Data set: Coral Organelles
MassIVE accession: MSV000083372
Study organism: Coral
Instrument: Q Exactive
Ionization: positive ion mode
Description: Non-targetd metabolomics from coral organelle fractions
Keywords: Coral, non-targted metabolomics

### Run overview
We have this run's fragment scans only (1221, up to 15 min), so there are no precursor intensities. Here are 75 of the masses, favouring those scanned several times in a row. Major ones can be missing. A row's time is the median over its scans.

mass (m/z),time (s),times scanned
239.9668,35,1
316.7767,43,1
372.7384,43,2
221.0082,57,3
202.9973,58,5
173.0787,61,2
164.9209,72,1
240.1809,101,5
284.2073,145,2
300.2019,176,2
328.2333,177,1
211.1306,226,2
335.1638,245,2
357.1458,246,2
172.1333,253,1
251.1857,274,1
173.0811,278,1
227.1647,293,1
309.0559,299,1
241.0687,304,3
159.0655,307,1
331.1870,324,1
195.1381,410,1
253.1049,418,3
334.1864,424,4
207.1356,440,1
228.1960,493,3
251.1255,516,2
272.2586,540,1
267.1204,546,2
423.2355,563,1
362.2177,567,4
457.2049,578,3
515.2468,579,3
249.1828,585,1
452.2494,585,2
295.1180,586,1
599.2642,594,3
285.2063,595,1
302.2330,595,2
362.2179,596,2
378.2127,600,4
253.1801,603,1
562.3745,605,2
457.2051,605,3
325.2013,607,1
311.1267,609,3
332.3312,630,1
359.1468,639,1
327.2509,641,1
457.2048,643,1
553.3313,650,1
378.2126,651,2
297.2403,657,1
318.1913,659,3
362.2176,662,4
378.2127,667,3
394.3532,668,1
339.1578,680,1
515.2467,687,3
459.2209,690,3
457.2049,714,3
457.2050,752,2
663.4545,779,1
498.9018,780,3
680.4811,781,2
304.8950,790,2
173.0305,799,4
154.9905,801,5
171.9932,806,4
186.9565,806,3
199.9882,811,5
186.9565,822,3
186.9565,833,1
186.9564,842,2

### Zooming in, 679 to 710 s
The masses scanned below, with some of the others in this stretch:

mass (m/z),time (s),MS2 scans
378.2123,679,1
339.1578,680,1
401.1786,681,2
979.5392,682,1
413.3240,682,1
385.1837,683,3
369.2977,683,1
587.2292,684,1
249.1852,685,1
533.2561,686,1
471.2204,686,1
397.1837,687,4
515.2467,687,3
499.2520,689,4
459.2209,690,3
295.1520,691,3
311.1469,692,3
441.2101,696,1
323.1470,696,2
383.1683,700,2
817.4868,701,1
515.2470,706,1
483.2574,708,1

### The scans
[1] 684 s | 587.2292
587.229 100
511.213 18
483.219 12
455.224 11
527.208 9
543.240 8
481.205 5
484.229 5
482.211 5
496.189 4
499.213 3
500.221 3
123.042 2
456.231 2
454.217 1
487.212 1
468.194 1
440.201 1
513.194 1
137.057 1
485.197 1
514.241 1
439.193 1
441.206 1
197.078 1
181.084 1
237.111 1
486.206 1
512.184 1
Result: Likely formula C35H30N4O5 ([M+H]+, ion C35H31N4O5+). Likely class: Tetrapyrroles and derivatives.
Ranked candidates for C35H30N4O5 [M+H]+: C=CC1=C(C)c2cc3[nH]c(c(C=CC(=O)O)c3C)c3c4nc(cc5[nH]c(cc1n2)c(C)c5C=C)C(C)=C4C(=O)C3C(=O)OC 44%; something else 56%
Annotated peaks: m/z 439.193 C30H23N4+; m/z 440.201 C32H26NO+; m/z 454.217 C33H28NO+; m/z 481.205 C34H27NO2+•; m/z 484.229 C34H30NO2+; m/z 485.197 C31H25N4O2+; m/z 487.212 C31H27N4O2+; m/z 496.189 C29H26N3O5+ (C6H5N lost); m/z 499.213 C32H27N4O2+ (C3H4O3 lost); m/z 511.213 C33H27N4O2+ (C2H4O3 lost); m/z 527.208 C33H27N4O3+ (C2H4O2 lost); m/z 543.240 C34H31N4O3+ (CO2 lost); m/z 587.229 C35H31N4O5+ precursor

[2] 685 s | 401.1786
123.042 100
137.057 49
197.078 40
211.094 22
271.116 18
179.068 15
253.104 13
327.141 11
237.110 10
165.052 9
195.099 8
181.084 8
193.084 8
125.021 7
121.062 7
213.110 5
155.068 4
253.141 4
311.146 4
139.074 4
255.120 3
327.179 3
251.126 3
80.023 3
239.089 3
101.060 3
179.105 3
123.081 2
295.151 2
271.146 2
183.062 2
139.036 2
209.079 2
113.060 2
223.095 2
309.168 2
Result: Likely formula C17H30O9 ([M+Na]+, ion C17H30NaO9+).
Annotated peaks: m/z 121.062 C6H10NaO+; m/z 125.021 C4H6NaO3+; m/z 137.057 C6H10NaO2+; m/z 155.068 C6H12NaO3+; m/z 165.052 C7H10NaO3+; m/z 179.068 C8H12NaO3+; m/z 181.084 C8H14NaO3+; m/z 193.084 C9H14NaO3+; m/z 195.099 C9H16NaO3+; m/z 197.078 C8H14NaO4+; m/z 211.094 C9H16NaO4+; m/z 213.110 C9H18NaO4+; m/z 237.110 C11H18NaO4+; m/z 253.104 C11H18NaO5+; m/z 271.116 C11H20NaO6+; m/z 327.141 C14H24NaO7+ (C3H6O2 lost)

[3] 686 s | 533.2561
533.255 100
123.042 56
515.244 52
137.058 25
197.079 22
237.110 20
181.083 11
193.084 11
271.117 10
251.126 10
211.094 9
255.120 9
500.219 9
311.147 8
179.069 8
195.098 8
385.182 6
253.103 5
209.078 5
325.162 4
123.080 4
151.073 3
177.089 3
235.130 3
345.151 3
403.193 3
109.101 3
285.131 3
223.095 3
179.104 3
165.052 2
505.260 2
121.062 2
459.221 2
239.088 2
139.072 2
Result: Ion formula probably C33H33N4O3+. This scan alone may not settle the call.

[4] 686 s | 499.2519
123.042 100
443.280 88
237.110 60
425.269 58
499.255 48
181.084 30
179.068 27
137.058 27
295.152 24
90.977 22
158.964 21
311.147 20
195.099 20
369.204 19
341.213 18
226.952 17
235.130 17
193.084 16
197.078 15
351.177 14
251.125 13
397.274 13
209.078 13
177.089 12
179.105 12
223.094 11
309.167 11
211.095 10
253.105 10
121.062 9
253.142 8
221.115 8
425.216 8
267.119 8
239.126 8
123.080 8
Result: Ion formula probably C23H40NaO10+.
Annotated peaks: m/z 121.062 C6H10NaO+; m/z 137.058 C6H10NaO2+; m/z 177.089 C9H14NaO2+; m/z 179.068 C8H12NaO3+; m/z 179.105 C9H16NaO2+; m/z 181.084 C8H14NaO3+; m/z 193.084 C9H14NaO3+; m/z 195.099 C9H16NaO3+; m/z 197.078 C8H14NaO4+; m/z 209.078 C9H14NaO4+; m/z 211.095 C9H16NaO4+; m/z 221.115 C11H18NaO3+; m/z 223.094 C10H16NaO4+; m/z 235.130 C12H20NaO3+; m/z 237.110 C11H18NaO4+; m/z 239.126 C11H20NaO4+; m/z 251.125 C12H20NaO4+; m/z 253.105 C11H18NaO5+; m/z 253.142 C12H22NaO4+; m/z 295.152 C14H24NaO5+; m/z 309.167 C15H26NaO5+; m/z 311.147 C14H24NaO6+; m/z 341.213 C22H29O3+; m/z 351.177 C17H28NaO6+; m/z 425.216 C20H34NaO8+ (C3H6O2 lost); m/z 499.255 C23H40NaO10+ precursor

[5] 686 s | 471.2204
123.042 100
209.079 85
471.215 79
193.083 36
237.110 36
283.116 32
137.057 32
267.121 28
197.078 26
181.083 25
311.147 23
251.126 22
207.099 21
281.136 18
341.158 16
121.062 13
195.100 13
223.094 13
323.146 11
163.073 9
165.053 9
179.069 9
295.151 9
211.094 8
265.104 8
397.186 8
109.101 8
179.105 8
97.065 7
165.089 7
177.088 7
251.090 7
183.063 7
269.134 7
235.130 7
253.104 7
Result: Low-mass fragments fit 109.101 C8H13+, 97.065 C6H9O+. Tentative formulas, best first: C21H36NaO10+, score 0.33. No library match.

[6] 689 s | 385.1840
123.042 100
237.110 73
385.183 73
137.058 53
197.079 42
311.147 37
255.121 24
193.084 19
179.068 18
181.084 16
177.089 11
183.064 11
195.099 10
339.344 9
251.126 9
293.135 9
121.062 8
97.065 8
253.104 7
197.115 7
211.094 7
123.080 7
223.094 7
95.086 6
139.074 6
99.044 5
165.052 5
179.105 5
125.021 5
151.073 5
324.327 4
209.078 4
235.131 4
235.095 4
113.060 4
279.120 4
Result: Ion formula probably C17H30NaO8+.
Annotated peaks: m/z 95.086 C7H11+; m/z 97.065 C6H9O+; m/z 99.044 C5H7O2+; m/z 113.060 C6H9O2+; m/z 121.062 C6H10NaO+; m/z 125.021 C4H6NaO3+; m/z 137.058 C6H10NaO2+; m/z 139.074 C6H12NaO2+; m/z 151.073 C7H12NaO2+; m/z 165.052 C7H10NaO3+; m/z 177.089 C9H14NaO2+; m/z 179.068 C8H12NaO3+; m/z 179.105 C9H16NaO2+; m/z 181.084 C8H14NaO3+; m/z 183.064 C7H12NaO4+; m/z 193.084 C9H14NaO3+; m/z 195.099 C9H16NaO3+; m/z 197.079 C8H14NaO4+; m/z 197.115 C9H18NaO3+; m/z 209.078 C9H14NaO4+; m/z 211.094 C9H16NaO4+; m/z 223.094 C10H16NaO4+; m/z 235.095 C11H16NaO4+; m/z 235.131 C12H20NaO3+; m/z 237.110 C11H18NaO4+; m/z 251.126 C12H20NaO4+; m/z 253.104 C11H18NaO5+; m/z 255.121 C11H20NaO5+; m/z 279.120 C13H20NaO5+; m/z 293.135 C14H22NaO5+ (C3H8O3 lost); m/z 311.147 C14H24NaO6+ (C3H6O2 lost); m/z 385.183 C17H30NaO8+ precursor

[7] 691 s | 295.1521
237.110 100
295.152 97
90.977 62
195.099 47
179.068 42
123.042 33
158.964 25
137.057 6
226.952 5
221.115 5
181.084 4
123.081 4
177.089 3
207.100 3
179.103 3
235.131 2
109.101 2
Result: Ion formula probably C14H24NaO5+.
Annotated peaks: m/z 137.057 C6H10NaO2+; m/z 179.068 C8H12NaO3+; m/z 181.084 C8H14NaO3+; m/z 195.099 C9H16NaO3+; m/z 221.115 C11H18NaO3+ (C3H6O2 lost); m/z 237.110 C11H18NaO4+ (C3H6O lost); m/z 295.152 C14H24NaO5+ precursor

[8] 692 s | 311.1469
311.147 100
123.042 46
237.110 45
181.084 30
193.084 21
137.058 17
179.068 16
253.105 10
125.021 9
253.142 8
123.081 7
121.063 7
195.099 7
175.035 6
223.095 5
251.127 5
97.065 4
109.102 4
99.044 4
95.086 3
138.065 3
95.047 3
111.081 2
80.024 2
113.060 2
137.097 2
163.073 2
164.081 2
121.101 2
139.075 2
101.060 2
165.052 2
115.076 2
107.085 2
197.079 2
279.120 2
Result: Likely formula C14H24O6 ([M+Na]+, ion C14H24NaO6+).
Annotated peaks: m/z 95.047 C4H8NaO+; m/z 95.086 C7H11+; m/z 97.065 C6H9O+; m/z 99.044 C5H7O2+; m/z 101.060 C5H9O2+; m/z 109.102 C8H13+; m/z 111.081 C7H11O+; m/z 113.060 C6H9O2+; m/z 121.063 C6H10NaO+; m/z 121.101 C9H13+; m/z 125.021 C4H6NaO3+; m/z 137.058 C6H10NaO2+; m/z 137.097 C9H13O+; m/z 139.075 C8H11O2+; m/z 163.073 C8H12NaO2+; m/z 165.052 C7H10NaO3+; m/z 179.068 C8H12NaO3+; m/z 181.084 C8H14NaO3+; m/z 193.084 C9H14NaO3+; m/z 195.099 C9H16NaO3+; m/z 223.095 C10H16NaO4+ (C4H8O2 lost); m/z 237.110 C11H18NaO4+ (C3H6O2 lost); m/z 253.105 C11H18NaO5+ (C3H6O lost); m/z 253.142 C12H22NaO4+ (C2H2O2 lost); m/z 311.147 C14H24NaO6+ precursor

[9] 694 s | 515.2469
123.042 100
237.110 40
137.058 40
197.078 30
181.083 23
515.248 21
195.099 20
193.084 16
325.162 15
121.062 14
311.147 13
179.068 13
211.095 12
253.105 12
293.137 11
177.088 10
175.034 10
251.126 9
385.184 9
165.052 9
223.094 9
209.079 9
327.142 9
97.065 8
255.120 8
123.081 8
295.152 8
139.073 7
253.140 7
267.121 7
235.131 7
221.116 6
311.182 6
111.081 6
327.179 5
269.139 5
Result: Likely formula C23H40O11 ([M+Na]+, ion C23H40NaO11+).
Annotated peaks: m/z 97.065 C6H9O+; m/z 111.081 C7H11O+; m/z 121.062 C6H10NaO+; m/z 137.058 C6H10NaO2+; m/z 139.073 C6H12NaO2+; m/z 165.052 C7H10NaO3+; m/z 177.088 C9H14NaO2+; m/z 179.068 C8H12NaO3+; m/z 181.083 C8H14NaO3+; m/z 193.084 C9H14NaO3+; m/z 195.099 C9H16NaO3+; m/z 197.078 C8H14NaO4+; m/z 209.079 C9H14NaO4+; m/z 211.095 C9H16NaO4+; m/z 223.094 C10H16NaO4+; m/z 235.131 C12H20NaO3+; m/z 237.110 C11H18NaO4+; m/z 251.126 C12H20NaO4+; m/z 253.105 C11H18NaO5+; m/z 255.120 C11H20NaO5+; m/z 267.121 C12H20NaO5+; m/z 269.139 C14H21O5+; m/z 293.137 C14H22NaO5+; m/z 295.152 C14H24NaO5+; m/z 311.147 C14H24NaO6+; m/z 311.182 C15H28NaO5+; m/z 325.162 C15H26NaO6+; m/z 327.142 C14H24NaO7+; m/z 327.179 C15H28NaO6+; m/z 385.184 C17H30NaO8+; m/z 515.248 C23H40NaO11+ precursor

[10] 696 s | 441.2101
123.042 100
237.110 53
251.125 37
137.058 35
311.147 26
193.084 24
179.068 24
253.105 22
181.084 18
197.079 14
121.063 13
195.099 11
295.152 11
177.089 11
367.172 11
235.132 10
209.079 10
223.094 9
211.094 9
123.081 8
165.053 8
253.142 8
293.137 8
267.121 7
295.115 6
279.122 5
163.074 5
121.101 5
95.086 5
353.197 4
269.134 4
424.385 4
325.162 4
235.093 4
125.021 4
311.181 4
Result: Likely formula C20H34O9 ([M+Na]+, ion C20H34NaO9+).
Annotated peaks: m/z 95.086 C7H11+; m/z 121.063 C6H10NaO+; m/z 121.101 C9H13+; m/z 137.058 C6H10NaO2+; m/z 163.074 C8H12NaO2+; m/z 165.053 C7H10NaO3+; m/z 177.089 C9H14NaO2+; m/z 179.068 C8H12NaO3+; m/z 181.084 C8H14NaO3+; m/z 193.084 C9H14NaO3+; m/z 195.099 C9H16NaO3+; m/z 197.079 C8H14NaO4+; m/z 209.079 C9H14NaO4+; m/z 211.094 C9H16NaO4+; m/z 223.094 C10H16NaO4+; m/z 235.132 C12H20NaO3+; m/z 237.110 C11H18NaO4+; m/z 251.125 C12H20NaO4+; m/z 253.105 C11H18NaO5+; m/z 253.142 C12H22NaO4+; m/z 267.121 C12H20NaO5+; m/z 279.122 C13H20NaO5+; m/z 293.137 C14H22NaO5+; m/z 295.115 C13H20NaO6+; m/z 295.152 C14H24NaO5+; m/z 311.147 C14H24NaO6+; m/z 325.162 C15H26NaO6+; m/z 353.197 C19H29O6+; m/z 367.172 C17H28NaO7+ (C3H6O2 lost)

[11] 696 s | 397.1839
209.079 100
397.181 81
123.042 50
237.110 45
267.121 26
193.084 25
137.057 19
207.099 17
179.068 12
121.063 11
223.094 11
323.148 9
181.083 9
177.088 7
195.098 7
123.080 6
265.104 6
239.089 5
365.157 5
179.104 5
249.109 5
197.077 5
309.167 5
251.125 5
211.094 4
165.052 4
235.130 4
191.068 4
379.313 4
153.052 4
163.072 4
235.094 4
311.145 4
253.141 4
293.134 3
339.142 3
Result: Tentative formulas, best first: C18H30NaO8+, score 0.27. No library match.

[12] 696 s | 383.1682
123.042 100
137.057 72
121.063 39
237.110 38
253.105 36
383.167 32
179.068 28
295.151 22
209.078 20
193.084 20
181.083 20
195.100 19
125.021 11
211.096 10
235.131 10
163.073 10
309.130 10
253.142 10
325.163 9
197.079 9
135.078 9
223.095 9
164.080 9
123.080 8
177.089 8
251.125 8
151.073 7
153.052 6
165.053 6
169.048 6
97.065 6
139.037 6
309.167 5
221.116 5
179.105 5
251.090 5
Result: Likely formula C17H28O8 ([M+Na]+, ion C17H28NaO8+).
Annotated peaks: m/z 97.065 C6H9O+; m/z 121.063 C6H10NaO+; m/z 125.021 C4H6NaO3+; m/z 135.078 C7H12NaO+; m/z 137.057 C6H10NaO2+; m/z 139.037 C5H8NaO3+; m/z 151.073 C7H12NaO2+; m/z 153.052 C6H10NaO3+; m/z 163.073 C8H12NaO2+; m/z 165.053 C7H10NaO3+; m/z 169.048 C6H10NaO4+; m/z 177.089 C9H14NaO2+; m/z 179.068 C8H12NaO3+; m/z 179.105 C9H16NaO2+; m/z 181.083 C8H14NaO3+; m/z 193.084 C9H14NaO3+; m/z 195.100 C9H16NaO3+; m/z 197.079 C8H14NaO4+; m/z 209.078 C9H14NaO4+; m/z 211.096 C11H15O4+; m/z 221.116 C11H18NaO3+; m/z 223.095 C10H16NaO4+; m/z 235.131 C12H20NaO3+; m/z 237.110 C11H18NaO4+; m/z 251.125 C12H20NaO4+; m/z 253.105 C11H18NaO5+; m/z 253.142 C12H22NaO4+; m/z 295.151 C14H24NaO5+ (C3H4O3 lost); m/z 309.130 C14H22NaO6+ (C3H6O2 lost); m/z 309.167 C15H26NaO5+ (C2H2O3 lost); m/z 325.163 C15H26NaO6+ (C2H2O2 lost); m/z 383.167 C17H28NaO8+ precursor

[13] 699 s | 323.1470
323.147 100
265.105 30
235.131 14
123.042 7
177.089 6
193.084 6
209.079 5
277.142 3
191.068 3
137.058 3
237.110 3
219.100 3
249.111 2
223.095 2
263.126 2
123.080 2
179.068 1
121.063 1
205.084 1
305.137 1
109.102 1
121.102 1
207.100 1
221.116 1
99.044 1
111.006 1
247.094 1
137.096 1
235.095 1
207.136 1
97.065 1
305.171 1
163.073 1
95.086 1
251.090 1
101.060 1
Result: Likely formula C15H24O6 ([M+Na]+, ion C15H24NaO6+).
Annotated peaks: m/z 121.063 C6H10NaO+; m/z 137.058 C6H10NaO2+; m/z 177.089 C9H14NaO2+; m/z 179.068 C8H12NaO3+; m/z 191.068 C9H12NaO3+; m/z 193.084 C9H14NaO3+; m/z 209.079 C9H14NaO4+; m/z 219.100 C11H16NaO3+; m/z 223.095 C10H16NaO4+; m/z 235.131 C12H20NaO3+ (C3H4O3 lost); m/z 237.110 C11H18NaO4+ (C4H6O2 lost); m/z 249.111 C12H18NaO4+ (C3H6O2 lost); m/z 263.126 C13H20NaO4+ (C2H4O2 lost); m/z 265.105 C12H18NaO5+ (C3H6O lost); m/z 277.142 C14H22NaO4+ (CH2O2 lost); m/z 323.147 C15H24NaO6+ precursor

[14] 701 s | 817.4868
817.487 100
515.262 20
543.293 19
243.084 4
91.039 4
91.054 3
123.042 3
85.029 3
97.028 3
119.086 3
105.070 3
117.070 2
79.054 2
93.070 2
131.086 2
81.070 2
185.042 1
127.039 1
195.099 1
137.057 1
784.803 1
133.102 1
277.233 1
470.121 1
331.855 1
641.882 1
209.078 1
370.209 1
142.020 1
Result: Low-mass fragments fit 133.102 C10H13+, 131.086 C10H11+, 127.039 C6H7O3+, 119.086 C9H11+, 117.070 C9H9+, 105.070 C8H9+, 97.028 C5H5O2+, 93.070 C7H9+, 91.054 C7H7+, 91.039 C3H7O3+, 85.029 C4H5O2+, 81.070 C6H9+, 79.054 C6H7+. Often a marker: 91.054 (benzyl or tropylium); isomers are possible. Formula: undetermined. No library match.

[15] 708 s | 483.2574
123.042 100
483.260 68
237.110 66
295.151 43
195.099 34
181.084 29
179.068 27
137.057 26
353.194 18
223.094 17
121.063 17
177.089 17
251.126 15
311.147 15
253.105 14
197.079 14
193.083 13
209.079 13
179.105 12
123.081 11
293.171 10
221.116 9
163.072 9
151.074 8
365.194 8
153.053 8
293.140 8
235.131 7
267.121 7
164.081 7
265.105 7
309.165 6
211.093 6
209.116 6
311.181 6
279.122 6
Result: Tentative formulas, best first: C23H40NaO9+, score 0.11. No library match.

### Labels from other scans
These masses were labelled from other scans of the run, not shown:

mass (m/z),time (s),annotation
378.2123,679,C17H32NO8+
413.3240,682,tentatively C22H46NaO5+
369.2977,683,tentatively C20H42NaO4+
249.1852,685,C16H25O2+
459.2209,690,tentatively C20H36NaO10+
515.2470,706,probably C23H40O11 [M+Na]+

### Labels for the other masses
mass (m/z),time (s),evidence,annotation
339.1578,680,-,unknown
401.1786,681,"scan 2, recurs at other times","probably C17H30O9 [M+Na]+ (perhaps background, or a peak's tail)"
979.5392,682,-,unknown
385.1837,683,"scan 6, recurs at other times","tentatively C17H30NaO8+ (perhaps background, or a peak's tail)"
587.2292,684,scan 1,probably C35H30N4O5 [M+H]+
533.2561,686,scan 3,tentatively C33H33N4O3+
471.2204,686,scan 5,unknown
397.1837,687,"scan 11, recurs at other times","unknown (perhaps background, or a peak's tail)"
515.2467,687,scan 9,probably C23H40O11 [M+Na]+
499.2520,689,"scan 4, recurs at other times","tentatively C23H40NaO10+ (perhaps background, or a peak's tail)"
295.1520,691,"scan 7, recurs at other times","tentatively C14H24NaO5+ (perhaps background, or a peak's tail)"
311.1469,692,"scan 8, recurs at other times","probably C14H24O6 [M+Na]+ (perhaps background, or a peak's tail)"
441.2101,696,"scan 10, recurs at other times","probably C20H34O9 [M+Na]+ (perhaps background, or a peak's tail)"
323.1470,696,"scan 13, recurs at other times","probably C15H24O6 [M+Na]+ (perhaps background, or a peak's tail)"
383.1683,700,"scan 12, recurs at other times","probably C17H28O8 [M+Na]+ (perhaps background, or a peak's tail)"
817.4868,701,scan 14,unknown
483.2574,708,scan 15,unknown